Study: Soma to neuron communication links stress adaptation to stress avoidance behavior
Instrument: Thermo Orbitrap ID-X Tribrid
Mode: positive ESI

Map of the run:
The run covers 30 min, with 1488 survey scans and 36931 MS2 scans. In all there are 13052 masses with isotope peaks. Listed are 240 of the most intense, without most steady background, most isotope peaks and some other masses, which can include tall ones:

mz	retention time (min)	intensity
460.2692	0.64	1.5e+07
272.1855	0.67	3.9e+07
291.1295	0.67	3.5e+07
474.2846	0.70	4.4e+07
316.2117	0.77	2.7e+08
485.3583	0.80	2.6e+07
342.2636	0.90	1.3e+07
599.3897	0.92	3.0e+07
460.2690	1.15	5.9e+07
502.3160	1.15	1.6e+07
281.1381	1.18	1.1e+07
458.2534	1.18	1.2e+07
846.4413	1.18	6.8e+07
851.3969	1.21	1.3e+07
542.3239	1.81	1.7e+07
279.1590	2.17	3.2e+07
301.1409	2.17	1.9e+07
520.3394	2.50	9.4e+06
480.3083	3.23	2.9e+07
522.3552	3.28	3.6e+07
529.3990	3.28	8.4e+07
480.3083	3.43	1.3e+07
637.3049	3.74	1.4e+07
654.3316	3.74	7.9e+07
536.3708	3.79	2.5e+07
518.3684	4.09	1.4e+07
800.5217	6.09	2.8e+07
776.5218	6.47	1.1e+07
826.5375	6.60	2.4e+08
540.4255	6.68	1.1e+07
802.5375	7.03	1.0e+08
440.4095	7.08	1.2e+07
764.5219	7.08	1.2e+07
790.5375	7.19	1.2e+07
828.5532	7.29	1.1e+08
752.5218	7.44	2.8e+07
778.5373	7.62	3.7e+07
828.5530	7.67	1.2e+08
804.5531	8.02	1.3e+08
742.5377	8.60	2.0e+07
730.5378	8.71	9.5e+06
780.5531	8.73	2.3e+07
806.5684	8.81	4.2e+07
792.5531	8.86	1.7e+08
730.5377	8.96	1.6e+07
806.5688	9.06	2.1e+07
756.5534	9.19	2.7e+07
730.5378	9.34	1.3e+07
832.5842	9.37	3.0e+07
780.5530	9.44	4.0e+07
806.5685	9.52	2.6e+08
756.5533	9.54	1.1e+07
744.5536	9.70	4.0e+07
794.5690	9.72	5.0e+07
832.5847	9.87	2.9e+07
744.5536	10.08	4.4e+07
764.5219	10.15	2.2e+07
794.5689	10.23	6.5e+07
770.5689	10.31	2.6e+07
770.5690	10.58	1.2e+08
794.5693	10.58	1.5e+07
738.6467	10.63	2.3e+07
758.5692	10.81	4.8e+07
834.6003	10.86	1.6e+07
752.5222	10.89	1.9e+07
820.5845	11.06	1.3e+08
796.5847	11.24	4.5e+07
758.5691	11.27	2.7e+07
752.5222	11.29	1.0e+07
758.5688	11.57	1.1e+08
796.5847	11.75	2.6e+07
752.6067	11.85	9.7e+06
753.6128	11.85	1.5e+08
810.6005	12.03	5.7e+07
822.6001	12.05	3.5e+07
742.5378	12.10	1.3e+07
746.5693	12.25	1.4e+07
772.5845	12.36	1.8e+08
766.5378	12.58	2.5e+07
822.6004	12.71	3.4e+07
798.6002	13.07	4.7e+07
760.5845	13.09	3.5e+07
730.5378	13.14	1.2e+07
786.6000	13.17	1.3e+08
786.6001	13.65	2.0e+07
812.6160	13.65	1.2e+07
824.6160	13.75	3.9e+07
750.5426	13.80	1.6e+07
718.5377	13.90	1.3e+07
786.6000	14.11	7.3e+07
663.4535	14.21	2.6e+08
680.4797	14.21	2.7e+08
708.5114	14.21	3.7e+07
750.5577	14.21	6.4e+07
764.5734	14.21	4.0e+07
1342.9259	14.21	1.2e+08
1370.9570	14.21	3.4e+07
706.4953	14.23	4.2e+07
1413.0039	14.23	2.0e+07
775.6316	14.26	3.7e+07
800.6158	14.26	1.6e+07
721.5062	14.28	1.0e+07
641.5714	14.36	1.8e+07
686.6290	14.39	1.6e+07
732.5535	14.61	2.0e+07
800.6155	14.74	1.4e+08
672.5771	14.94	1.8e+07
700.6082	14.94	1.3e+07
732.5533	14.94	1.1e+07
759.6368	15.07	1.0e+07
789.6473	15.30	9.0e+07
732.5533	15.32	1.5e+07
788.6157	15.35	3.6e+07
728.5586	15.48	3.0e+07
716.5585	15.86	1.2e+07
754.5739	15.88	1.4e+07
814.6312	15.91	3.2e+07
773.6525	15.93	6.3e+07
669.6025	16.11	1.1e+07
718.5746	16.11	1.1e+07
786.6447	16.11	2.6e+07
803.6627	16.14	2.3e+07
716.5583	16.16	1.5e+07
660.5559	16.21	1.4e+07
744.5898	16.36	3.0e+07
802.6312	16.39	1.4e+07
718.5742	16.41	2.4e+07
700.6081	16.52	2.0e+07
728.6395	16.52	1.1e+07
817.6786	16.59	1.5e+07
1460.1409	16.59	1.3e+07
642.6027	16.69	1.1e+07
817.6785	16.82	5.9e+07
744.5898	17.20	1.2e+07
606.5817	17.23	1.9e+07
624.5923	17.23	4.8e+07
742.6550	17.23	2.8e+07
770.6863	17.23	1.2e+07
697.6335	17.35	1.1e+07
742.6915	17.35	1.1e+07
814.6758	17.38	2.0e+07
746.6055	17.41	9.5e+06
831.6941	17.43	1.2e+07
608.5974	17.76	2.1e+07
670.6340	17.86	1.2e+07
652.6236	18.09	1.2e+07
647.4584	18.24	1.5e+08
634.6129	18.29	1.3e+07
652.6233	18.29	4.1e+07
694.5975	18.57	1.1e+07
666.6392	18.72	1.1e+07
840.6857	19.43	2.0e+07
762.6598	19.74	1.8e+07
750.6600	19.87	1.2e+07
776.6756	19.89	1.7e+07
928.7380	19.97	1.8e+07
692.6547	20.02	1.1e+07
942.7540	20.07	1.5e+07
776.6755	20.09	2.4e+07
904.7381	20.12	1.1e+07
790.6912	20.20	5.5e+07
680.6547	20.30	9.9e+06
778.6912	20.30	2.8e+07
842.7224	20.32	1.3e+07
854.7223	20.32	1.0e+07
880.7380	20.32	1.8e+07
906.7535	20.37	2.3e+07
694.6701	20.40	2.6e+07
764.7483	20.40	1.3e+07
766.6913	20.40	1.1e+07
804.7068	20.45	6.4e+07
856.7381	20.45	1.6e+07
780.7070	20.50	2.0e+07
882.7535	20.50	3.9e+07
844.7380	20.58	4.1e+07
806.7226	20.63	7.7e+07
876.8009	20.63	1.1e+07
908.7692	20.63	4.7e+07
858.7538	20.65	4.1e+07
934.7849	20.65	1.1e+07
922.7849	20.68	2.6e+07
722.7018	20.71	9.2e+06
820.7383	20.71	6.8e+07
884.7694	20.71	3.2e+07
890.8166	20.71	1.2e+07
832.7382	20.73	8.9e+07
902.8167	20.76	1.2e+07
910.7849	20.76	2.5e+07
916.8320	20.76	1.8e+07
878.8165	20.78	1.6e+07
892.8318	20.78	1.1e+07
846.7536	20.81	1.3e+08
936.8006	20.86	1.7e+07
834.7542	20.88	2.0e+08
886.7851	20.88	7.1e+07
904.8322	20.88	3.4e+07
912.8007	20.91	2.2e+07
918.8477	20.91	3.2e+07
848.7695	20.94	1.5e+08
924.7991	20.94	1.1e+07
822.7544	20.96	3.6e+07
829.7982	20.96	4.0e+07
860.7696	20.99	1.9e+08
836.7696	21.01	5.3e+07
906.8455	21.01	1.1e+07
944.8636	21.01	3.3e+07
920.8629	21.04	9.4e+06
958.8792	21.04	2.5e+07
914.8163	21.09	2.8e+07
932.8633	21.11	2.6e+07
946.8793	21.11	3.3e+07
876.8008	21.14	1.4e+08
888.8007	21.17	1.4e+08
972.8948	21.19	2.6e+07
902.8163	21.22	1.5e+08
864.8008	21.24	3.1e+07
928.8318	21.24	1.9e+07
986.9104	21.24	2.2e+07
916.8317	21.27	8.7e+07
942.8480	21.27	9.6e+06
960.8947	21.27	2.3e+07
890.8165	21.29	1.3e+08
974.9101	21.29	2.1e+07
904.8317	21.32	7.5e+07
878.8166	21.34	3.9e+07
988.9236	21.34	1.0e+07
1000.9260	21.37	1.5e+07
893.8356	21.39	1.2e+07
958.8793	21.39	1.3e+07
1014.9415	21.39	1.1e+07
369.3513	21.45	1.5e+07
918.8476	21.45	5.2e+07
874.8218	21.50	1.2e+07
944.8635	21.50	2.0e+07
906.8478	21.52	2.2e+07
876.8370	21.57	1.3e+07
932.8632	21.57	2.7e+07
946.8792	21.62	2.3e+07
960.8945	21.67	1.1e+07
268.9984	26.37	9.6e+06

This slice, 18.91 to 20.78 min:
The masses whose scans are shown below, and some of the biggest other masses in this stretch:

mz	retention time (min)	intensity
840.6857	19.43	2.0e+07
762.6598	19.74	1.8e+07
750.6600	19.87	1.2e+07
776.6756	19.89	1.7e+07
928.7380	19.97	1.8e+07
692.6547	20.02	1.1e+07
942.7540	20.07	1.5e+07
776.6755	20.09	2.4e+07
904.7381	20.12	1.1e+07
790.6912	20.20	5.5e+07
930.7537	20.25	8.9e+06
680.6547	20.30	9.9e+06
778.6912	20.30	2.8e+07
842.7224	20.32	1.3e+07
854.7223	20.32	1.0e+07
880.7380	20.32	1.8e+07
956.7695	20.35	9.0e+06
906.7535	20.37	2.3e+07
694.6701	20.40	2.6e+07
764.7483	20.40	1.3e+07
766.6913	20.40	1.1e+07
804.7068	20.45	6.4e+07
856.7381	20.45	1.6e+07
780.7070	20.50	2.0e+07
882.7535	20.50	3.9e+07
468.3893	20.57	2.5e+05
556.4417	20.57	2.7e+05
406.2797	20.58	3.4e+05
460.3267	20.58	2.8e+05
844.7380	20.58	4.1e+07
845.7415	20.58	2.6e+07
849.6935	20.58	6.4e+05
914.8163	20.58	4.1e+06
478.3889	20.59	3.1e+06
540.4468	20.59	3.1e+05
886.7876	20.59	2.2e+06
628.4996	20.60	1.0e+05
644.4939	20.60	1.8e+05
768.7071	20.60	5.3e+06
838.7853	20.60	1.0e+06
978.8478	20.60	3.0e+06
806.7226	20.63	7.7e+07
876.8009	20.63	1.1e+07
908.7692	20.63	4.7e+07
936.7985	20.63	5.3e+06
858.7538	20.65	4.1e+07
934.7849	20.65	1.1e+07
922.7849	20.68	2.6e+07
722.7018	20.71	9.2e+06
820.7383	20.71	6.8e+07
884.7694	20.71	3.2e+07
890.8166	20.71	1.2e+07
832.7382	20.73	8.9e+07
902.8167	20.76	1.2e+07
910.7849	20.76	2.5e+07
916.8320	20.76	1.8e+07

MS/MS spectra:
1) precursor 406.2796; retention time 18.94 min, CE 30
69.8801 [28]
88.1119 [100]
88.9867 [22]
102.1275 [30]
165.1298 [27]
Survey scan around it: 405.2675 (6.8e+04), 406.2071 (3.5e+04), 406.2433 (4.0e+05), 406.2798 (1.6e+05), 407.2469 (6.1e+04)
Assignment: Best ion formula, uncertain: C20H40NO7+. A better scan would help confirm this. (p = 0.71) The spectrum may be mixed.
Assigned peaks: 88.1119 C5H14N+ | 88.9867 C2HO4+ | 102.1275 C6H16N+

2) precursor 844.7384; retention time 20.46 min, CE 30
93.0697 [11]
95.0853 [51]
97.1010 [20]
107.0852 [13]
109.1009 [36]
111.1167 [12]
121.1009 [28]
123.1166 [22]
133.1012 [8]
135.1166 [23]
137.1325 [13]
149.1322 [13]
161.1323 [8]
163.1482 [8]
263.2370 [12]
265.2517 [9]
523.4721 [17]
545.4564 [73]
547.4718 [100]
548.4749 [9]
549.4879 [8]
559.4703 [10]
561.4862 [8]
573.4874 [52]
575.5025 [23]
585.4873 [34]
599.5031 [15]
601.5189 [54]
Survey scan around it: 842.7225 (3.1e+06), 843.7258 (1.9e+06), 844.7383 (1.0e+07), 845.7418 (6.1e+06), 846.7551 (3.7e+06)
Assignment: [M+NH4]+ of TG 50:4, C53H94O6 (rule-based lipid annotation).
Assigned peaks: 93.0697 C7H9+ | 95.0853 C7H11+ | 97.1010 C7H13+ | 107.0852 C8H11+ | 109.1009 C8H13+ | 111.1167 C8H15+ | 121.1009 C9H13+ | 123.1166 C9H15+ | 133.1012 C10H13+ | 135.1166 C10H15+ | 137.1325 C10H17+ | 149.1322 C11H17+ | 161.1323 C12H17+ | 163.1482 C12H19+ | 263.2370 C18H31O+ | 265.2517 C18H33O+ | 523.4721 C33H63O4+ | 545.4564 C35H61O4+ | 547.4718 C35H63O4+ | 549.4879 C35H65O4+ | 559.4703 C36H63O4+ | 561.4862 C36H65O4+ | 573.4874 C37H65O4+ | 575.5025 C37H67O4+ | 585.4873 C38H65O4+ | 599.5031 C39H67O4+ | 601.5189 C39H69O4+

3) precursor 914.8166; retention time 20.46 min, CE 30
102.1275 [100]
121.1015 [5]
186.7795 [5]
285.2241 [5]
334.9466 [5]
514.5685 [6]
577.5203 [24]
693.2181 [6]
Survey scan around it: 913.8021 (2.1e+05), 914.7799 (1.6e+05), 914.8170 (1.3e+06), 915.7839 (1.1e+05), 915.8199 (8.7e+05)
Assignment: Composition C58H108NO6+; not identified further. (p = 0.92).
Assigned peaks: 121.1015 C9H13+

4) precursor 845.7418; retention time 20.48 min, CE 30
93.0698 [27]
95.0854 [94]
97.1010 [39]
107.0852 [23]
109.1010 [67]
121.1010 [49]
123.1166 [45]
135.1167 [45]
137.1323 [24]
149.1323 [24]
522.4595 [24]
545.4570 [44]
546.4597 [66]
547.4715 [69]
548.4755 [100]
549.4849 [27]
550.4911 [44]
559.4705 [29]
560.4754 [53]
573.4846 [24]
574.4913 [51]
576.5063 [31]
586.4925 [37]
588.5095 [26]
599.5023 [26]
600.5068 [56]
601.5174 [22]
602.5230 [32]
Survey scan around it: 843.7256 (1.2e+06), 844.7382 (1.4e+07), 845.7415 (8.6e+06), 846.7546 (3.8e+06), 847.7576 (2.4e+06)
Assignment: Composition C53H98NO6+; not identified further. (p = 0.98) Class: Glycerolipids. The selected precursor is its M+1 isotope peak.

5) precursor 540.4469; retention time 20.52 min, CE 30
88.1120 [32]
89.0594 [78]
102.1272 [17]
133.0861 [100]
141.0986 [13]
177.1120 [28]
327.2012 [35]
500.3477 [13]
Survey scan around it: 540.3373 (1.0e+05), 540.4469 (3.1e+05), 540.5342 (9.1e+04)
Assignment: Composition C28H62NO8+; not identified further. (p = 0.98).
Assigned peaks: 327.2012 C14H31O8+

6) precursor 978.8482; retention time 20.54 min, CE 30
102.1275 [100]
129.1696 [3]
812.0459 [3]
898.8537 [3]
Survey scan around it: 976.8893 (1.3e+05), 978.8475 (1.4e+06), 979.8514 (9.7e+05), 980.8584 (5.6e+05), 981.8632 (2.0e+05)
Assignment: Composition C63H112NO6+; not identified further. (p = 0.91).
Assigned peaks: 102.1275 C6H16N+

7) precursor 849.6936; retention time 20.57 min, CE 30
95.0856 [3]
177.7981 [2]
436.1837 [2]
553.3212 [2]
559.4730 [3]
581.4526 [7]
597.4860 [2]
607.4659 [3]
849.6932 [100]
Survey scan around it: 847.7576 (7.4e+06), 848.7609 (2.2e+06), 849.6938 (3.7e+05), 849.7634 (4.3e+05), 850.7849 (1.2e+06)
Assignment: Elutes with scan 2, and the two masses fit one molecule, C53H94O6, as [M+NH4]+ there and [M+Na]+ here. That would make the ion C53H94NaO6+.
Assigned peaks: 95.0856 C7H11+ | 581.4526 C36H62NaO4+ | 597.4860 C39H65O4+ | 849.6932 C53H94NaO6+ precursor

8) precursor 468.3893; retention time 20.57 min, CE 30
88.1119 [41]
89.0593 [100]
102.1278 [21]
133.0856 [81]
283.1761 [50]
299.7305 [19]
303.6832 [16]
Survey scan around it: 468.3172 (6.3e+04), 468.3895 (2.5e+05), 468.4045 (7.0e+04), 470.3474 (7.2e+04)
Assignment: Best ion formula, uncertain: C24H54NO7+. (p = 0.77)

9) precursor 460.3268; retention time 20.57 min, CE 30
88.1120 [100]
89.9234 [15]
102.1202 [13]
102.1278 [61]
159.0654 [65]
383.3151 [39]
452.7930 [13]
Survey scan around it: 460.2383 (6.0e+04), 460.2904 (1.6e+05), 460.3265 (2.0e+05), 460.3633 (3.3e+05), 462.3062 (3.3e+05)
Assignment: By mass alone: 102.1278 C6H16N+, 88.1120 C5H14N+. The spectrum may be mixed.

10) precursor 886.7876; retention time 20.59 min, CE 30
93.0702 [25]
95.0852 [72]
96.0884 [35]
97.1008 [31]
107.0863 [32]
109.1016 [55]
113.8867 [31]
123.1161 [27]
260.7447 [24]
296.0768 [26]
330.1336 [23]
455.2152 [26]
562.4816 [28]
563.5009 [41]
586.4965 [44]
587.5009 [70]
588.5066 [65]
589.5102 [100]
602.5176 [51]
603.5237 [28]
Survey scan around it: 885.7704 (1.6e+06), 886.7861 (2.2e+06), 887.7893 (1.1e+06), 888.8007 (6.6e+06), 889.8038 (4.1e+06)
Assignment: Best ion formula, uncertain: C56H104NO6+.

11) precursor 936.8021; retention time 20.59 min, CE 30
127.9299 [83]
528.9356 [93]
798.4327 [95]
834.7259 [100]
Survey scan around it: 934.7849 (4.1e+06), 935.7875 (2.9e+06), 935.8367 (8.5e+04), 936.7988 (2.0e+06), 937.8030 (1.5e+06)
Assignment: Composition C60H106NO6+; not identified further. A better scan would help confirm this. Much of the strong signal is not assigned to this ion.

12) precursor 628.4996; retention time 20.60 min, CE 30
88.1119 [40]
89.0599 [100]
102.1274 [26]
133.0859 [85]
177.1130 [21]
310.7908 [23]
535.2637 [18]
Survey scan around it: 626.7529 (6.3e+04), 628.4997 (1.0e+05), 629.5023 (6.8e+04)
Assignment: Composition C32H70NO10+; not identified further. (p = 0.96).
Assigned peaks: 89.0599 C4H9O2+ | 133.0859 C6H13O3+

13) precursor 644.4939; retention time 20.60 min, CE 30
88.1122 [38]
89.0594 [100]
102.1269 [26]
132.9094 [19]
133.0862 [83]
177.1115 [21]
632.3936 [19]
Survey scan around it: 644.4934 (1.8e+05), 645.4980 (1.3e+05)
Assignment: Composition C32H70NO11+; not identified further. (p = 0.99). Class: Organooxygen compounds.
Assigned peaks: 89.0594 C4H9O2+ | 133.0862 C6H13O3+ | 177.1115 C8H17O4+

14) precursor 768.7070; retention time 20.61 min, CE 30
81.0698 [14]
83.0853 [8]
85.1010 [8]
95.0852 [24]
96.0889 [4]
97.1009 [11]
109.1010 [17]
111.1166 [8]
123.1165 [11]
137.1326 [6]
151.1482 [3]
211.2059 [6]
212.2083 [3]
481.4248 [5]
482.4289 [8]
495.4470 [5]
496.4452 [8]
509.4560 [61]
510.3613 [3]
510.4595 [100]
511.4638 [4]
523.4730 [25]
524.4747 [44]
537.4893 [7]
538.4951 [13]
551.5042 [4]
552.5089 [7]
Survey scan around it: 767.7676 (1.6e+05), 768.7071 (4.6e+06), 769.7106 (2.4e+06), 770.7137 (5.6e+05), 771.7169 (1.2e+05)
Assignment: triacylglycerol; TG 44:0; C47H90O6; [M+NH4]+.
Assigned peaks: 81.0698 C6H9+ | 83.0853 C6H11+ | 85.1010 C6H13+ | 95.0852 C7H11+ | 97.1009 C7H13+ | 109.1010 C8H13+ | 111.1166 C8H15+ | 123.1165 C9H15+ | 137.1326 C10H17+ | 211.2059 C14H27O+ | 481.4248 C30H57O4+ | 509.4560 C32H61O4+

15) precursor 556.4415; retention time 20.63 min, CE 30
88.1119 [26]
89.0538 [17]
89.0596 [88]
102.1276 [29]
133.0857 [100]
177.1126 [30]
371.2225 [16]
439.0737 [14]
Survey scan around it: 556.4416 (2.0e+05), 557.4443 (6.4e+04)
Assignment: Composition C28H62NO9+; not identified further. (p = 1.00).
Assigned peaks: 89.0596 C4H9O2+ | 133.0857 C6H13O3+ | 177.1126 C8H17O4+

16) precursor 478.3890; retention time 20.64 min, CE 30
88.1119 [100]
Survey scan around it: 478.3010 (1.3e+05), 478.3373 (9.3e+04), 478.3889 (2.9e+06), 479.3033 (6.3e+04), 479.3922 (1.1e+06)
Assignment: Composition C29H52NO4+; not identified further. (p = 0.97).
Assigned peaks: 88.1119 C5H14N+

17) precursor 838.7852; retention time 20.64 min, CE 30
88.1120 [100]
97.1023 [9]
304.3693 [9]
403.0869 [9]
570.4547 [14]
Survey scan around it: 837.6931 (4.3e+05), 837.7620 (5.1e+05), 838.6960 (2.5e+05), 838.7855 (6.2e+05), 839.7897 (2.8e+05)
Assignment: Composition C52H104NO6+; not identified further. (p = 0.94)

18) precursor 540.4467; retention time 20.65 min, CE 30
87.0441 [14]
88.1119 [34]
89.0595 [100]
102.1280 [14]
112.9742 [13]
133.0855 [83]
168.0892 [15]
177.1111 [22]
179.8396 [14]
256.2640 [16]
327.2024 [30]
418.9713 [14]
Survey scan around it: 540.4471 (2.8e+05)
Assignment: Composition C28H62NO8+; not identified further. (p = 0.98).
Assigned peaks: 87.0441 C4H7O2+

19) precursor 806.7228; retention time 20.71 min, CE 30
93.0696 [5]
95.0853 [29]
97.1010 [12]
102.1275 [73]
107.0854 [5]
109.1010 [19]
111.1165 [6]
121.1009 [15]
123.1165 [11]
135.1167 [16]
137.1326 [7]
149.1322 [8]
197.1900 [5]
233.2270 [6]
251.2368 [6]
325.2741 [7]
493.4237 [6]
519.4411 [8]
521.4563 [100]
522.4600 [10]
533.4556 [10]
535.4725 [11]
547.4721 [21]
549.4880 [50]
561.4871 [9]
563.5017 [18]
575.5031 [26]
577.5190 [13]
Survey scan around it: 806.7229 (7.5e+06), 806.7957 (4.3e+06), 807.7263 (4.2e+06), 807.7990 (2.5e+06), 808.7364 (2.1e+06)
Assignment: Composition C50H96NO6+; not identified further. (p = 1.00).
Assigned peaks: 93.0696 C7H9+ | 95.0853 C7H11+ | 97.1010 C7H13+ | 107.0854 C8H11+ | 109.1010 C8H13+ | 111.1165 C8H15+ | 121.1009 C9H13+ | 123.1165 C9H15+ | 135.1167 C10H15+ | 137.1326 C10H17+ | 149.1322 C11H17+ | 197.1900 C13H25O+ | 251.2368 C17H31O+ | 493.4237 C31H57O4+ | 519.4411 C33H59O4+ | 521.4563 C33H61O4+ | 533.4556 C34H61O4+ | 535.4725 C34H63O4+ | 547.4721 C35H63O4+ | 549.4880 C35H65O4+ | 561.4871 C36H65O4+ | 563.5017 C36H67O4+ | 575.5031 C37H67O4+ | 577.5190 C37H69O4+

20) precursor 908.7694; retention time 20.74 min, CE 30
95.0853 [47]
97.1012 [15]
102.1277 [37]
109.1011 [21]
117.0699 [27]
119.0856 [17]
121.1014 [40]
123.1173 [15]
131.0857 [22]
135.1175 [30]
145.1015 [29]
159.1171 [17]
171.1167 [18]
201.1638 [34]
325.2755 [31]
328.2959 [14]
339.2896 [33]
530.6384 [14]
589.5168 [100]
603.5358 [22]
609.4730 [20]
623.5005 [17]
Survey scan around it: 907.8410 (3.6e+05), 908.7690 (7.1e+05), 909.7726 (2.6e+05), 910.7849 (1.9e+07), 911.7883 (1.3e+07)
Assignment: Composition C58H102NO6+; not identified further. (p = 0.98). Class: Glycerolipids.
Assigned peaks: 95.0853 C7H11+ | 97.1012 C7H13+ | 109.1011 C8H13+ | 117.0699 C9H9+ | 119.0856 C9H11+ | 121.1014 C9H13+ | 123.1173 C9H15+ | 131.0857 C10H11+ | 135.1175 C10H15+ | 145.1015 C11H13+ | 159.1171 C12H15+ | 171.1167 C13H15+ | 201.1638 C15H21+ | 325.2755 C23H35N+• | 339.2896 C21H39O3+ | 589.5168 C38H69O4+ | 603.5358 C42H69NO+• | 609.4730 C39H63NO4+• | 623.5005 C41H67O4+

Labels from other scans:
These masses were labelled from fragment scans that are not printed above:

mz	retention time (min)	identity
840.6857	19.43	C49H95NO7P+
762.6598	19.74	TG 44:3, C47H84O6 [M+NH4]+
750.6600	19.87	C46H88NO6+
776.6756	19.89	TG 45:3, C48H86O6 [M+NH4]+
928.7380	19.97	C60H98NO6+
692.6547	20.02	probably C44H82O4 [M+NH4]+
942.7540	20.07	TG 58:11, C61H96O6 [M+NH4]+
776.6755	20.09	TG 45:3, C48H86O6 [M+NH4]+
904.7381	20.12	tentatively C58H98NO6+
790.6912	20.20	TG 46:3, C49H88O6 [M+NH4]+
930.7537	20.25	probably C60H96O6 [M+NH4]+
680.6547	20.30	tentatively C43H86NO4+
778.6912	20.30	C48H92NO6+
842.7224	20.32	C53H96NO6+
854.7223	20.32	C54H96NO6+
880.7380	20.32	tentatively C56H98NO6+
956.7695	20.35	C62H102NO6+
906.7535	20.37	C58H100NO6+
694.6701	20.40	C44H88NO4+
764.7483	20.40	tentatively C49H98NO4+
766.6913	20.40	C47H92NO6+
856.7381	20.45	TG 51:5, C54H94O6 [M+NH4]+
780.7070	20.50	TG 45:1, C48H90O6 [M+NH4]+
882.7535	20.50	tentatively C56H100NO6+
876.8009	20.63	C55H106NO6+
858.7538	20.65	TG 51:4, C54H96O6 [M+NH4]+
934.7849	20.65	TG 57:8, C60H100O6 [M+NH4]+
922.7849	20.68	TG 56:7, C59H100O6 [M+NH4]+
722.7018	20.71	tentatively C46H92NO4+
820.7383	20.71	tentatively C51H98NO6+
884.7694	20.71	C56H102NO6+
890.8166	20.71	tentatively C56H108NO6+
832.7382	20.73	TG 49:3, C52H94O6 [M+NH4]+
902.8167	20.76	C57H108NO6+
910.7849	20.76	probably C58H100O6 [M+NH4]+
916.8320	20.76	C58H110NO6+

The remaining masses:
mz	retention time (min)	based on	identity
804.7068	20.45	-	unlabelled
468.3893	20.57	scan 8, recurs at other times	tentatively C24H54NO7+ (perhaps background, or a peak's tail)
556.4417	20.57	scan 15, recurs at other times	C28H62NO9+ (perhaps background, or a peak's tail)
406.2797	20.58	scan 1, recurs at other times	tentatively C20H40NO7+ (the spectrum may be mixed) (perhaps background, or a peak's tail)
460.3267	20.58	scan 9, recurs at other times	unlabelled (perhaps background, or a peak's tail)
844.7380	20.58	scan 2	TG 50:4, C53H94O6 [M+NH4]+
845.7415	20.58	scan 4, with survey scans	probably an isotope peak of 844.7380
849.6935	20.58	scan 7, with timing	probably [M+Na]+ of the molecule that gives 844.7380 (TG 50:4)
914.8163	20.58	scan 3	C58H108NO6+
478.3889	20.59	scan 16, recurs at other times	C29H52NO4+ (perhaps background, or a peak's tail)
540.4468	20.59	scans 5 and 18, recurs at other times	C28H62NO8+ (perhaps background, or a peak's tail)
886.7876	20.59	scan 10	tentatively C56H104NO6+
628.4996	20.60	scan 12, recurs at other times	C32H70NO10+ (perhaps background, or a peak's tail)
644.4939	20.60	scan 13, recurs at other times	C32H70NO11+ (perhaps background, or a peak's tail)
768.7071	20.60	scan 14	TG 44:0, C47H90O6 [M+NH4]+
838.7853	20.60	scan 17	C52H104NO6+
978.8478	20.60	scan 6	C63H112NO6+
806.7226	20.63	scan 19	C50H96NO6+
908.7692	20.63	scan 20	C58H102NO6+
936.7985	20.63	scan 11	probably C60H106NO6+ (the spectrum may be mixed)

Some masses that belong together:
- At 20.58 min, 2 masses probably come from one molecule, TG 50:4 (C53H94O6): 844.7380 [M+NH4]+ and 849.6935 [M+Na]+.